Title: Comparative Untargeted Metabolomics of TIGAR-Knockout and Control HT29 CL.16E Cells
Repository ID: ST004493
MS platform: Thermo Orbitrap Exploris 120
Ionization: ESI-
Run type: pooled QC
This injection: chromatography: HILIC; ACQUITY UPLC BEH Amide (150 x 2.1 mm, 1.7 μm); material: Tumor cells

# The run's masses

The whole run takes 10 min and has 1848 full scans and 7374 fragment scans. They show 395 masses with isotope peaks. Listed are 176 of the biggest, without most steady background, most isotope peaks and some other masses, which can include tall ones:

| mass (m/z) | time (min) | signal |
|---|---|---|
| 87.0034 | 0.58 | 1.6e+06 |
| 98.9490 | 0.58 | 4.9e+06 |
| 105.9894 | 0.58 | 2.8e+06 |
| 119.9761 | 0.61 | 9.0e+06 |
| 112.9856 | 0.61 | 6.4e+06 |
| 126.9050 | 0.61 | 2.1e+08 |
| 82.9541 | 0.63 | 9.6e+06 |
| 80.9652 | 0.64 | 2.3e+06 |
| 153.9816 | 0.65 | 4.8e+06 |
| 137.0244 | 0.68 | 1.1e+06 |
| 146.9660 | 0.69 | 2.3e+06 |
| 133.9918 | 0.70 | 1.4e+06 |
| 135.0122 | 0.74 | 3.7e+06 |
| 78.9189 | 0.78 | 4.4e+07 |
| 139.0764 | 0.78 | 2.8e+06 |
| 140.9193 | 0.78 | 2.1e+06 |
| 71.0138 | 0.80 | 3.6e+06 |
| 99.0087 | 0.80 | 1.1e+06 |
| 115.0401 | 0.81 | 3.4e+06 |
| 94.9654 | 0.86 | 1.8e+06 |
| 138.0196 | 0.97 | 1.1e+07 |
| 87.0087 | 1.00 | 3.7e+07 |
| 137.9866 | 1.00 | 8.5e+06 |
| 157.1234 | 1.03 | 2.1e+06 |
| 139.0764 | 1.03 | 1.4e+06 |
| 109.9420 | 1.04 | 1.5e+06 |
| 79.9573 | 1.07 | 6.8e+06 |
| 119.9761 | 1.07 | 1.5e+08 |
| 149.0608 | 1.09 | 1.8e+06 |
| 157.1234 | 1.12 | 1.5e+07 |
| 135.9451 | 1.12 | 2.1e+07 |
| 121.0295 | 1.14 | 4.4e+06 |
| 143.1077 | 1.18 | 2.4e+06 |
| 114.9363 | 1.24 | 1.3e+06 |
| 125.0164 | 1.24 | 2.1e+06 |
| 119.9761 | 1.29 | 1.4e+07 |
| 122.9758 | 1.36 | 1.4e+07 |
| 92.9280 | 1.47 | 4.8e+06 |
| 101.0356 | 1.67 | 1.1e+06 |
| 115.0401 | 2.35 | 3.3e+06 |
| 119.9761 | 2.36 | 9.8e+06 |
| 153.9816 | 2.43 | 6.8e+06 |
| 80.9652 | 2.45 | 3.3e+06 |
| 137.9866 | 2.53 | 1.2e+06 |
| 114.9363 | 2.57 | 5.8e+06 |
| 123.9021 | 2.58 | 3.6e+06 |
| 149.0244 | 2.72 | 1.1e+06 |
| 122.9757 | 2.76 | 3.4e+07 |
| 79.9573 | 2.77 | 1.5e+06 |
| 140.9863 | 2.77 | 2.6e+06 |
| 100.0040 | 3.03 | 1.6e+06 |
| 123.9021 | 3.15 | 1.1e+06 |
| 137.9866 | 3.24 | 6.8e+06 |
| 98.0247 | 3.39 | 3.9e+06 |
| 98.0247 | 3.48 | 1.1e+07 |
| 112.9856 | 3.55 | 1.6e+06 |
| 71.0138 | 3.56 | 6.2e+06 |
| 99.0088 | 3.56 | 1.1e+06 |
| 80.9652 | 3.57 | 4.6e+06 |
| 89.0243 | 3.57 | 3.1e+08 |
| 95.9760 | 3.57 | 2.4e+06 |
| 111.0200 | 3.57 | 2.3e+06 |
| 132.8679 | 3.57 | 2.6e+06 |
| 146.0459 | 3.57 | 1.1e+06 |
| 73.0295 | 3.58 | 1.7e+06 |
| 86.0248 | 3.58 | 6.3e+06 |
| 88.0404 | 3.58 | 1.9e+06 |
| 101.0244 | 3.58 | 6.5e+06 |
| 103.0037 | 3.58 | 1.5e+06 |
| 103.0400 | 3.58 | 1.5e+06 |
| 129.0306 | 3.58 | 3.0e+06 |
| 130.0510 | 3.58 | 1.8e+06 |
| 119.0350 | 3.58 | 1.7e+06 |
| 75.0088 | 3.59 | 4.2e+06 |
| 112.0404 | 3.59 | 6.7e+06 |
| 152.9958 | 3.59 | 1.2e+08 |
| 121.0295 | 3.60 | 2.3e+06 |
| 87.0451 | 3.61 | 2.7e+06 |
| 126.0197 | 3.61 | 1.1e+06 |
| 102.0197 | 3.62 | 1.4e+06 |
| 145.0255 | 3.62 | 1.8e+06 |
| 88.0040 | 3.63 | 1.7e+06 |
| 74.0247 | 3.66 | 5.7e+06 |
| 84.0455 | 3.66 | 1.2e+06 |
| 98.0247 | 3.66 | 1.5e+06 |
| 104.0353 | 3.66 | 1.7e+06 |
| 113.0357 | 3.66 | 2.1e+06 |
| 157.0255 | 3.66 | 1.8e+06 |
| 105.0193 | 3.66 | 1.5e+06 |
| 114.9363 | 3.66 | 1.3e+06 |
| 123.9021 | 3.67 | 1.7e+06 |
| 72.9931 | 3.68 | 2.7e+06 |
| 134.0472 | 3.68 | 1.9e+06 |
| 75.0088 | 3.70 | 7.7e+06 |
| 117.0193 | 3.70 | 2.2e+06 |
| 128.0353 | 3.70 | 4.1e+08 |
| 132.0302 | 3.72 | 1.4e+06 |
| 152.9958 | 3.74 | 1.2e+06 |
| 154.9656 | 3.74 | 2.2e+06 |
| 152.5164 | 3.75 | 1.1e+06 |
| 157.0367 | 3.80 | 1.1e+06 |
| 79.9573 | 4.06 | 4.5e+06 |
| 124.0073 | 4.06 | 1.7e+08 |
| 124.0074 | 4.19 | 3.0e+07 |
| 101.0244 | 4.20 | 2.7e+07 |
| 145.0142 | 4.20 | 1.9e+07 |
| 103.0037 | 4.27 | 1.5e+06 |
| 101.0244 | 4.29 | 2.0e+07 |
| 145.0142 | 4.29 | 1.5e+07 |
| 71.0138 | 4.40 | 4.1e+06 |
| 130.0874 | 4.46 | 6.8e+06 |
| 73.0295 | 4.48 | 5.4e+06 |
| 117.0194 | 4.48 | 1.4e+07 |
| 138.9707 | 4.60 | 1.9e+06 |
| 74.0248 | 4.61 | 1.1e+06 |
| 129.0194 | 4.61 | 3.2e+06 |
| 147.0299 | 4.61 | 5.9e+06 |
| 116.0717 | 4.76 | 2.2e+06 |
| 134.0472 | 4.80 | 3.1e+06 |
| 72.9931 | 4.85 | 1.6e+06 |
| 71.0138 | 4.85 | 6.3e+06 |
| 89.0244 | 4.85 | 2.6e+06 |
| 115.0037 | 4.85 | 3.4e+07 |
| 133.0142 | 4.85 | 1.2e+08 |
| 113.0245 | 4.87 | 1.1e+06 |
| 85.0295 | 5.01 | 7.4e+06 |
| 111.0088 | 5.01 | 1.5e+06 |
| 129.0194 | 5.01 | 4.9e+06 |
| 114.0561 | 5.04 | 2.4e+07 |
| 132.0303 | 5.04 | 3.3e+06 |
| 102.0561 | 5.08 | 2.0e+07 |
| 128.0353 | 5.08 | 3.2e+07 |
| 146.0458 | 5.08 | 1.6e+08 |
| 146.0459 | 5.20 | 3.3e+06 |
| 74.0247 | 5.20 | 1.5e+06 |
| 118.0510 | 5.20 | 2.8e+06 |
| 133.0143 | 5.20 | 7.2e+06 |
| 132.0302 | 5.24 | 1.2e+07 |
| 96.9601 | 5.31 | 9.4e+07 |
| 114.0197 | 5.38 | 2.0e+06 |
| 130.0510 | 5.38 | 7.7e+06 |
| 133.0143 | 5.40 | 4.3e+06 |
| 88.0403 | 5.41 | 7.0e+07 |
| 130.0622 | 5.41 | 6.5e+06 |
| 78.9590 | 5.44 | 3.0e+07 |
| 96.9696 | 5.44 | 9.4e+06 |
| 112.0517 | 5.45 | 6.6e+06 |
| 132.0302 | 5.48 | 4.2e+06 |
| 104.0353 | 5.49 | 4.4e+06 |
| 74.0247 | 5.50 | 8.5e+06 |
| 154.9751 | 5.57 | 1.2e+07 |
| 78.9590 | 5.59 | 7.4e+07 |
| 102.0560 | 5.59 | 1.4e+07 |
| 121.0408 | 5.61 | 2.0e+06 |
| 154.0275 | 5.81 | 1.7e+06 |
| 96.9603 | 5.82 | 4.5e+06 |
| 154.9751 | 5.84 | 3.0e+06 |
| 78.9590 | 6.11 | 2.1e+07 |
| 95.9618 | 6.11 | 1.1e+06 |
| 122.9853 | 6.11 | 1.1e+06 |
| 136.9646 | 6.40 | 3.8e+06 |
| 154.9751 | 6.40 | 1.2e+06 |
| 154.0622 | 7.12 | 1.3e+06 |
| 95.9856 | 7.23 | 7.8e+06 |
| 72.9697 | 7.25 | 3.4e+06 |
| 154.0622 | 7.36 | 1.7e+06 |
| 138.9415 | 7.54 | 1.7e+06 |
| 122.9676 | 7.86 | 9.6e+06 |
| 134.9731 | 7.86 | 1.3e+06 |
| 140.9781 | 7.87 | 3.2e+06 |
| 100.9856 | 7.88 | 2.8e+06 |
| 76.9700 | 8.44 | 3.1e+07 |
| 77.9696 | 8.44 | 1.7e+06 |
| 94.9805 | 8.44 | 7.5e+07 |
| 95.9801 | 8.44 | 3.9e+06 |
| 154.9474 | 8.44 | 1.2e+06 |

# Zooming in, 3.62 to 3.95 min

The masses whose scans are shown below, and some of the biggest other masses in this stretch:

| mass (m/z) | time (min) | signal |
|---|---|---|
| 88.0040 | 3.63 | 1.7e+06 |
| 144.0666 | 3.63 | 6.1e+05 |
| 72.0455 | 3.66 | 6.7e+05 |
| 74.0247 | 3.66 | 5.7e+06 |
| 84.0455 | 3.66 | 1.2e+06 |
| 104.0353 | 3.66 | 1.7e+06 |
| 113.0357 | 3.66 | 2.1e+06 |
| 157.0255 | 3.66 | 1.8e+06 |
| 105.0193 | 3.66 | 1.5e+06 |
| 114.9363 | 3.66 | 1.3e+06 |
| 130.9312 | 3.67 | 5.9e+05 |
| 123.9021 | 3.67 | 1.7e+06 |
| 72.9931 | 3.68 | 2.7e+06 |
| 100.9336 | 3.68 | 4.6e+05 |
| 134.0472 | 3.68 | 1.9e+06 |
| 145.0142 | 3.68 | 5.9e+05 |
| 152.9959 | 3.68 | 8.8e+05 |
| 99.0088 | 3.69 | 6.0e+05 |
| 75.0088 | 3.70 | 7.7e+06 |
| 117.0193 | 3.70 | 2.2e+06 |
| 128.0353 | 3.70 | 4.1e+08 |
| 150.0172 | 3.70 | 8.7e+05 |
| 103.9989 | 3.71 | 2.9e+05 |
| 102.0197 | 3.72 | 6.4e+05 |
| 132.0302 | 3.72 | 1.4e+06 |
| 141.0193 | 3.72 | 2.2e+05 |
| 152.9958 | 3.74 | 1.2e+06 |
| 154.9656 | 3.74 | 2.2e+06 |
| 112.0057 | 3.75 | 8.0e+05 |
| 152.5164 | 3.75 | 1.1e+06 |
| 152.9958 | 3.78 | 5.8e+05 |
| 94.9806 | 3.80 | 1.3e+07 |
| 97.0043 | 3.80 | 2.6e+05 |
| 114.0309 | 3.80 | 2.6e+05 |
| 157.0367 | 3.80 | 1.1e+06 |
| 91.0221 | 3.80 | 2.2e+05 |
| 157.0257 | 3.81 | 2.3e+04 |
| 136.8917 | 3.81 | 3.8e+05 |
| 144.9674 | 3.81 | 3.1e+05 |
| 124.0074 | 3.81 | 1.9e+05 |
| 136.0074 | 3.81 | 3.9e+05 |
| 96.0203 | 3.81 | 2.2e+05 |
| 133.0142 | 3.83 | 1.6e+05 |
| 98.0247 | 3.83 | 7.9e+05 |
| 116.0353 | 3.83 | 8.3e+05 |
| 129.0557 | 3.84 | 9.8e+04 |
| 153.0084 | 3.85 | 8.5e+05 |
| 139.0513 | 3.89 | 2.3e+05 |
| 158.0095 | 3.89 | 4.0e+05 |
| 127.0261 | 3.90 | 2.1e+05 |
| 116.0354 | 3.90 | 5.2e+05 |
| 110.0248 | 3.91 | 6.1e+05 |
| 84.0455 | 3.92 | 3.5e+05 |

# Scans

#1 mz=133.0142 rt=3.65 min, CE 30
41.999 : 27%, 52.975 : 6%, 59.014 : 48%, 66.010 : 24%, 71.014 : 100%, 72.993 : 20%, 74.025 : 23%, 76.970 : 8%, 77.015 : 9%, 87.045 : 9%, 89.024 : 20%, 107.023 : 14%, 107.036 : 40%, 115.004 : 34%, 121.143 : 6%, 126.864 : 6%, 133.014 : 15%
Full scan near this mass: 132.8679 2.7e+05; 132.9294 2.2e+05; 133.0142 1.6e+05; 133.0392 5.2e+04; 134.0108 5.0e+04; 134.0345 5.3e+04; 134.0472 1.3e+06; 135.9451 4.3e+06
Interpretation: Ion formula C4H5O5-; adduct and structure open. Estimated probability 1.00.
Peaks:
133.014: precursor
115.004: C4H3O4-
89.024: C3H5O3-
72.993: C2HO3-
71.014: C3H3O2-
59.014: C2H3O2-

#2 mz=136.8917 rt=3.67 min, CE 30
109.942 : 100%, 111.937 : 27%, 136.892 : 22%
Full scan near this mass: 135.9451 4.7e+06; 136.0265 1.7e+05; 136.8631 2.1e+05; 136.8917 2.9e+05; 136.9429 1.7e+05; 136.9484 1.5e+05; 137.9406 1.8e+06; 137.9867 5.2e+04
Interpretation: Likely inorganic or metal-containing ion. Estimated probability 0.80. The spectrum may be mixed.

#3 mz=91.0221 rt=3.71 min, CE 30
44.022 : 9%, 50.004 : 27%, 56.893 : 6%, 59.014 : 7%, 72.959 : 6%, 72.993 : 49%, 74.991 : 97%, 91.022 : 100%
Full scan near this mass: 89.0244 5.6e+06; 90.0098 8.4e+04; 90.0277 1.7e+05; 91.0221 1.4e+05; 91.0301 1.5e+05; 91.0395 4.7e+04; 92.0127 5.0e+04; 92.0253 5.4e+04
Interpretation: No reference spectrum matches. No formula scored well. The spectrum may be mixed.

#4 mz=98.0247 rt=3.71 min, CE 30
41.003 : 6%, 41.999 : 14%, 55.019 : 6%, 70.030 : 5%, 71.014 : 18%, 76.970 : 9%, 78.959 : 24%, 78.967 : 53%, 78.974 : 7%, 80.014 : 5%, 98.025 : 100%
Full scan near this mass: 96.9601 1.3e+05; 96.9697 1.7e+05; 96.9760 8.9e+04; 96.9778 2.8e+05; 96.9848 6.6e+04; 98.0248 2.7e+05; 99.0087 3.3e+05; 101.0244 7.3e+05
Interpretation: Best ion formula, uncertain: C4H4NO2-.

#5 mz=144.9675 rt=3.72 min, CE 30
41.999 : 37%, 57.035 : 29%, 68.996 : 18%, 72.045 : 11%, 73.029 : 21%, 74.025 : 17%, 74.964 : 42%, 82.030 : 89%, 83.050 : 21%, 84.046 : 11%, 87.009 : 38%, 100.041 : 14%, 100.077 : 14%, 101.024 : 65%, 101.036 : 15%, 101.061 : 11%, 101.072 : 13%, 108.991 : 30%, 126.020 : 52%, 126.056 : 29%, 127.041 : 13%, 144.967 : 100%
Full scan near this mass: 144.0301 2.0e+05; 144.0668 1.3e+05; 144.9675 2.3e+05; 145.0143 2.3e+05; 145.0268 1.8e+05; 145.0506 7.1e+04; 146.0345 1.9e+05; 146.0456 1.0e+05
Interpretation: Best ion formula, uncertain: C3HClF3O-. This scan alone may not settle the call. Some main peaks are unassigned, so the spectrum may be mixed. The spectrum may be mixed.

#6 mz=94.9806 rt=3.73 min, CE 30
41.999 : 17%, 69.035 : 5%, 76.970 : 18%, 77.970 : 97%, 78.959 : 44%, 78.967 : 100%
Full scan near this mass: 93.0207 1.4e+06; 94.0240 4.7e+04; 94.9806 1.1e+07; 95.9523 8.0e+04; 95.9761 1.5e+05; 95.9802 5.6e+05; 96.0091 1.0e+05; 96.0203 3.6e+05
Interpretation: Likely inorganic or metal-containing ion. Estimated probability 0.80.

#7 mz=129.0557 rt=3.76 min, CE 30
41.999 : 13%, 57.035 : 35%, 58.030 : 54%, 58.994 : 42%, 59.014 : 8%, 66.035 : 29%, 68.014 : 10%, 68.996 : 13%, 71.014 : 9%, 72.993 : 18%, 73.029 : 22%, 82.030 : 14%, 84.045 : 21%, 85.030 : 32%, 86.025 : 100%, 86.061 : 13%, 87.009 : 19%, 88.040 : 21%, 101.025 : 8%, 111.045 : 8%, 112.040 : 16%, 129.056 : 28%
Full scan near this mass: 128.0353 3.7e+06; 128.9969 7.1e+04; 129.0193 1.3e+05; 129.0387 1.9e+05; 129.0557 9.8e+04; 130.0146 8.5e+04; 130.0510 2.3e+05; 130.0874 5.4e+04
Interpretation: Ion formula C6H9O3-; adduct and structure open. The spectrum may be mixed.

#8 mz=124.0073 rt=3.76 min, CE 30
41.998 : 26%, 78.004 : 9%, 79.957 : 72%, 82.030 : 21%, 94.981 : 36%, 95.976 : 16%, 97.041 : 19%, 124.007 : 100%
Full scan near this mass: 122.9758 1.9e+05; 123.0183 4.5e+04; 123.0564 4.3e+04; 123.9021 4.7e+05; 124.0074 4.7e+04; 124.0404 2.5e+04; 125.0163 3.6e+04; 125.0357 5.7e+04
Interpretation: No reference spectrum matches. No formula scored well. The spectrum may be mixed.

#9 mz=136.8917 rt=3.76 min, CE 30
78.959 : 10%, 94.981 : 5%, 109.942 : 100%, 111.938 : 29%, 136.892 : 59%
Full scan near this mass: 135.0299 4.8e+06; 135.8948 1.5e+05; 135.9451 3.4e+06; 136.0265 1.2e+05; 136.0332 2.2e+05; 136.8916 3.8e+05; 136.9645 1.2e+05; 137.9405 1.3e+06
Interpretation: Likely inorganic or metal-containing ion. Estimated probability 0.80. The spectrum may be mixed.

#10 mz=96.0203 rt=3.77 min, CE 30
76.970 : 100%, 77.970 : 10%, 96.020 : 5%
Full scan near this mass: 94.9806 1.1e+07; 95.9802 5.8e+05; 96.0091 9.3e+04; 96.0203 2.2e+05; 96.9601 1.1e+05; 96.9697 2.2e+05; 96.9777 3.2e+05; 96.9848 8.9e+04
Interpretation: Best ion formula, uncertain: C3H2N3O-. Another ion of the same compound would help confirm this. Some main peaks are unassigned, so the spectrum may be mixed. The spectrum may be mixed.

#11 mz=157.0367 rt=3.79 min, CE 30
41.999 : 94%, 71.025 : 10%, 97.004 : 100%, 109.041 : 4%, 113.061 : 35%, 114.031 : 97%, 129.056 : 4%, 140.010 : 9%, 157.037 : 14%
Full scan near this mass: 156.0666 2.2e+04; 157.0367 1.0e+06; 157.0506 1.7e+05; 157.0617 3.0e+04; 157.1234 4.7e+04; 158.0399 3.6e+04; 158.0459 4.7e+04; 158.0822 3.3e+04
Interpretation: Allantoin, C4H6N4O3, [M-H]-, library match (level 2). SMILES NC(=O)NC1NC(=O)NC1=O A positional isomer or stereoisomer could give the same spectrum.
Peaks:
157.037: precursor
140.010: C4H2N3O3-
114.031: C3H4N3O2-
97.004: C3HN2O2-
71.025: C2H3N2O-
41.999: CNO- cyanate

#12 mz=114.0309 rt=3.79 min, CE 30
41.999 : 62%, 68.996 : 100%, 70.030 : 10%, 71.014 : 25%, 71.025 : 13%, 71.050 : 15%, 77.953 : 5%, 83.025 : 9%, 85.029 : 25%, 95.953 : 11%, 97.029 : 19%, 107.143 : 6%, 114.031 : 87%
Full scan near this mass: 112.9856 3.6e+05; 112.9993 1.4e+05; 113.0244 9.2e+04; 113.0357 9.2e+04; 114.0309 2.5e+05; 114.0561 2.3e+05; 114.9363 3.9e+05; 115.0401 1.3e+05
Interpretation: Appears at about the same time as scan 11, which has this ion among its fragments, so it may be a piece formed before the scan. Without that clue: Likely formula C3H5N3O2 ([M-H]-, ion C3H4N3O2-). The spectrum may be mixed.

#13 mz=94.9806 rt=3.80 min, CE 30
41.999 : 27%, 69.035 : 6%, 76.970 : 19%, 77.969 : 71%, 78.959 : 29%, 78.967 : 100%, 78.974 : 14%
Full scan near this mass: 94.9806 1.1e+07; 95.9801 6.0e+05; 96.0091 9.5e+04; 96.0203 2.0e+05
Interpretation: Likely inorganic or metal-containing ion. Estimated probability 0.80.

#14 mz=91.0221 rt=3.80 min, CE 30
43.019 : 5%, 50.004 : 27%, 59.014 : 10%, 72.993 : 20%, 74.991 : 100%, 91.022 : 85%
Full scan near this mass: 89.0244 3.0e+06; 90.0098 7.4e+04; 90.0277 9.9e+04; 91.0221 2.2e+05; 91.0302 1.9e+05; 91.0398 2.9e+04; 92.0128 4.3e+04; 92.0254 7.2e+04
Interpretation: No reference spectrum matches. No formula scored well. Fragments with one fitting formula: 43.019 C2H3O-. The spectrum may be mixed.

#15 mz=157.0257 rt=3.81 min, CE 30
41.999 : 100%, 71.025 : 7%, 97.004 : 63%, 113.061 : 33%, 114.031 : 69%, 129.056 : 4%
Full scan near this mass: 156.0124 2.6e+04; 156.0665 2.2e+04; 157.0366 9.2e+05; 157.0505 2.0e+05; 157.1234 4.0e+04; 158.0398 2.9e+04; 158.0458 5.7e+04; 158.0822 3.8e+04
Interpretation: Ion formula C5H5N2O4-; adduct and structure open. Estimated probability 1.00.
Peaks:
97.004: C3HN2O2-
71.025: C2H3N2O-
41.999: CNO-

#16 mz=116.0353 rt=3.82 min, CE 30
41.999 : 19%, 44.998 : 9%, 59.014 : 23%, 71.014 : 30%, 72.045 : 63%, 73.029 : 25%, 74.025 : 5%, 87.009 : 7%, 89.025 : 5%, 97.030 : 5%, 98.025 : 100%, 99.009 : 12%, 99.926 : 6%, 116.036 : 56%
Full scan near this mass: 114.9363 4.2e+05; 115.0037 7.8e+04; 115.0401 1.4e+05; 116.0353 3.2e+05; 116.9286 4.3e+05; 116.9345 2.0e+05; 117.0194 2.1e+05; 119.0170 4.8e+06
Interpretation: Ion formula C4H6NO3-; adduct and structure open. Estimated probability 1.00.
Peaks:
116.036: precursor
99.009: C4H3O3-
98.025: C4H4NO2-
89.025: C3H5O3-
87.009: C3H3O3-
74.025: C2H4NO2-
73.029: C3H5O2-
72.045: C3H6NO-
71.014: C3H3O2-
59.014: C2H3O2-
44.998: CHO2-
41.999: CNO-

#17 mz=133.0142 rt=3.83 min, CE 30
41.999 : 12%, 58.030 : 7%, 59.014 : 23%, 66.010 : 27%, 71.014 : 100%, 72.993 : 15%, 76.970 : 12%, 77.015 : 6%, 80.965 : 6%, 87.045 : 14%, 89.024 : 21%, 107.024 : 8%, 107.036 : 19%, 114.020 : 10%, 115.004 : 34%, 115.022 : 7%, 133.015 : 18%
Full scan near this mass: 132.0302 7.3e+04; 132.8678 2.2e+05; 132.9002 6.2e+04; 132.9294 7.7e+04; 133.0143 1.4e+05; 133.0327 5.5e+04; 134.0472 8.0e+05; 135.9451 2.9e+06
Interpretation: Ion formula C4H5O5-; adduct and structure open. Estimated probability 1.00.
Peaks:
133.015: precursor
115.004: C4H3O4-
89.024: C3H5O3-
72.993: C2HO3-
71.014: C3H3O2-
59.014: C2H3O2-

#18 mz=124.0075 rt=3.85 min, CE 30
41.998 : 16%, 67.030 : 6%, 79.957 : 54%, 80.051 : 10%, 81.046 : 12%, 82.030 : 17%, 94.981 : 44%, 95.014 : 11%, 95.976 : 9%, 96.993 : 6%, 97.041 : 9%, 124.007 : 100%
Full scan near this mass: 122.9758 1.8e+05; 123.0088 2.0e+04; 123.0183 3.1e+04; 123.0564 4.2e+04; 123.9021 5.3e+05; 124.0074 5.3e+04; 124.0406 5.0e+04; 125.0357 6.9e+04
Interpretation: Ion formula C2H6NO3S-; adduct and structure open. Estimated probability 1.00.
Peaks:
124.007: precursor
94.981: CH3O3S-
41.998: CNO-

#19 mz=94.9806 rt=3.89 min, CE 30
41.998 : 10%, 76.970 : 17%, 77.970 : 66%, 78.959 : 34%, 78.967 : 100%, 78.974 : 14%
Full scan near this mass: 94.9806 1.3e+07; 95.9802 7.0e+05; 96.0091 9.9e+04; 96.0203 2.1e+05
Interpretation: Likely inorganic or metal-containing ion. Estimated probability 0.80.

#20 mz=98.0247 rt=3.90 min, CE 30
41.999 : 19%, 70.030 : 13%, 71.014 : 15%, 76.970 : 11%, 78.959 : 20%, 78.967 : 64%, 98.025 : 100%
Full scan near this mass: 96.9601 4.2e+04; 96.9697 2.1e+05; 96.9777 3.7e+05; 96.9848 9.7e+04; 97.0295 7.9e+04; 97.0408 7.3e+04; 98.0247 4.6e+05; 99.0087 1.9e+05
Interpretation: Best ion formula, uncertain: C4H4NO2-.

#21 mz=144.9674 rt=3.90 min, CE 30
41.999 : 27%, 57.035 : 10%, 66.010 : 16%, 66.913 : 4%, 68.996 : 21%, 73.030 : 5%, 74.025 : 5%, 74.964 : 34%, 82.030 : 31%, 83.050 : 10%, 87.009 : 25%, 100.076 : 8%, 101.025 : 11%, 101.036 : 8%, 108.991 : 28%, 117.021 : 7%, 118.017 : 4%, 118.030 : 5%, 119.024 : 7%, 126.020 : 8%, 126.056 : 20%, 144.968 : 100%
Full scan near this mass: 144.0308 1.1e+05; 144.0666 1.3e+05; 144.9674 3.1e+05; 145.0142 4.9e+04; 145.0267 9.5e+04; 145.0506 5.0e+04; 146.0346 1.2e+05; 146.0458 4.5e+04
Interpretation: Likely formula C3H2ClF3O ([M-H]-, ion C3HClF3O-).

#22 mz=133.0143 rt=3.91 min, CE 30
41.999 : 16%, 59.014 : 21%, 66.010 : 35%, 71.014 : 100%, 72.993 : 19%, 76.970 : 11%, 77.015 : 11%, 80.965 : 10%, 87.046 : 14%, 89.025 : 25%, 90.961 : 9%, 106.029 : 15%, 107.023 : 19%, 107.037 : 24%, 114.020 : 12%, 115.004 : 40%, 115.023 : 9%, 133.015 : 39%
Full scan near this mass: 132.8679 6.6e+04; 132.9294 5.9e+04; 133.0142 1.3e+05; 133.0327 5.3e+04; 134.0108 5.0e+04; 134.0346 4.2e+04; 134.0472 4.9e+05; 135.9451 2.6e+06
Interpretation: Ion formula C4H5O5-; adduct and structure open. Estimated probability 1.00.
Peaks:
133.015: precursor
115.004: C4H3O4-
89.025: C3H5O3-
72.993: C2HO3-
71.014: C3H3O2-
59.014: C2H3O2-

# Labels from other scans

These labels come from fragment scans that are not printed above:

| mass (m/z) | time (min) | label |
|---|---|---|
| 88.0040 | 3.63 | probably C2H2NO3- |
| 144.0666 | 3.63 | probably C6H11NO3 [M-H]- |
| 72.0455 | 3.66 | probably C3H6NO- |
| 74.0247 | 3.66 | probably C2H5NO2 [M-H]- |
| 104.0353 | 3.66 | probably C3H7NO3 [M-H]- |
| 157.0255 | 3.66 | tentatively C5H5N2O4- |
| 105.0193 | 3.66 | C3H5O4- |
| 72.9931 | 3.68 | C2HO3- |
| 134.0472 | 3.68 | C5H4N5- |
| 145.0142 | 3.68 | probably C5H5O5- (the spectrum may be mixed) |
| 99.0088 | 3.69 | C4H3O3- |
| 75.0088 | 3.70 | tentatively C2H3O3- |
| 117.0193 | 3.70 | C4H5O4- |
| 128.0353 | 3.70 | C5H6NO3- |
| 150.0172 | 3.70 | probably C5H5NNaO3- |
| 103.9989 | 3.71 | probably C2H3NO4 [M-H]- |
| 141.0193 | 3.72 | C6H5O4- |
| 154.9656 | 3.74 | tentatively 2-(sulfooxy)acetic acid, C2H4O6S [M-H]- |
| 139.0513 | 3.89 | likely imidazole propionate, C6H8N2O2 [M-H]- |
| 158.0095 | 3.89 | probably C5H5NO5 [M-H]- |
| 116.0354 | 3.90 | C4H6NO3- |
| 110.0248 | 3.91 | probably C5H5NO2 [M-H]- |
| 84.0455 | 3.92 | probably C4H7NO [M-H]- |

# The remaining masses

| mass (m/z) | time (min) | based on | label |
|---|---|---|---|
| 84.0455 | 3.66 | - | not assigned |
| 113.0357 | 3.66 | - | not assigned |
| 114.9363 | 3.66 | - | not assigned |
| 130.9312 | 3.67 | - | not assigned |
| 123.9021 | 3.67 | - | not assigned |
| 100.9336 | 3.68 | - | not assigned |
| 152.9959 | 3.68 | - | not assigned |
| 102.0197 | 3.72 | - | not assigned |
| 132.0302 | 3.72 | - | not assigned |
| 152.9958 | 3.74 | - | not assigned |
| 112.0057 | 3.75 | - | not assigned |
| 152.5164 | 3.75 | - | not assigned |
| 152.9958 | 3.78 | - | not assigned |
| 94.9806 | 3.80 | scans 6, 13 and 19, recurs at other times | probably an inorganic or metal-containing ion (perhaps background, or a peak's tail) |
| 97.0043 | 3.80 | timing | probably an in-source fragment of the molecule that gives 157.0367 (putatively Allantoin) |
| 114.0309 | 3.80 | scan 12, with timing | C3H4N3O2-, probably an in-source fragment of the molecule that gives 157.0367 (putatively Allantoin) |
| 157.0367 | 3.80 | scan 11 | putatively Allantoin, C4H6N4O3 [M-H]- |
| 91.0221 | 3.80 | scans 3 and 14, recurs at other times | not assigned (perhaps background, or a peak's tail) |
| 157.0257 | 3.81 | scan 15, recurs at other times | C5H5N2O4- (perhaps background, or a peak's tail) |
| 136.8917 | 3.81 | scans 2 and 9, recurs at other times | probably an inorganic or metal-containing ion (perhaps background, or a peak's tail) |
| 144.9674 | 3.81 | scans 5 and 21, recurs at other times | probably C3H2ClF3O [M-H]- (perhaps background, or a peak's tail) |
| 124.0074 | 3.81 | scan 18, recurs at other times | C2H6NO3S- (perhaps background, or a peak's tail) |
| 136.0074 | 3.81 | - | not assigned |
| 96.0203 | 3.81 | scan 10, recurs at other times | tentatively C3H2N3O- (the spectrum may be mixed) (perhaps background, or a peak's tail) |
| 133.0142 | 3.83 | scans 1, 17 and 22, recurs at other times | C4H5O5- (perhaps background, or a peak's tail) |
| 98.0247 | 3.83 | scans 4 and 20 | tentatively C4H4NO2- |
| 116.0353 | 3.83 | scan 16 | C4H6NO3- |
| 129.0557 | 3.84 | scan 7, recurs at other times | probably C6H9O3- (the spectrum may be mixed) (perhaps background, or a peak's tail) |
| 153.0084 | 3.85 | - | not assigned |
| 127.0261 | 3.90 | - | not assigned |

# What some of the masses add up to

- At 3.80 min, 3 masses probably come from one molecule, putatively Allantoin (C4H6N4O3): 157.0367 [M-H]-, 97.0043 fragment and 114.0309 fragment.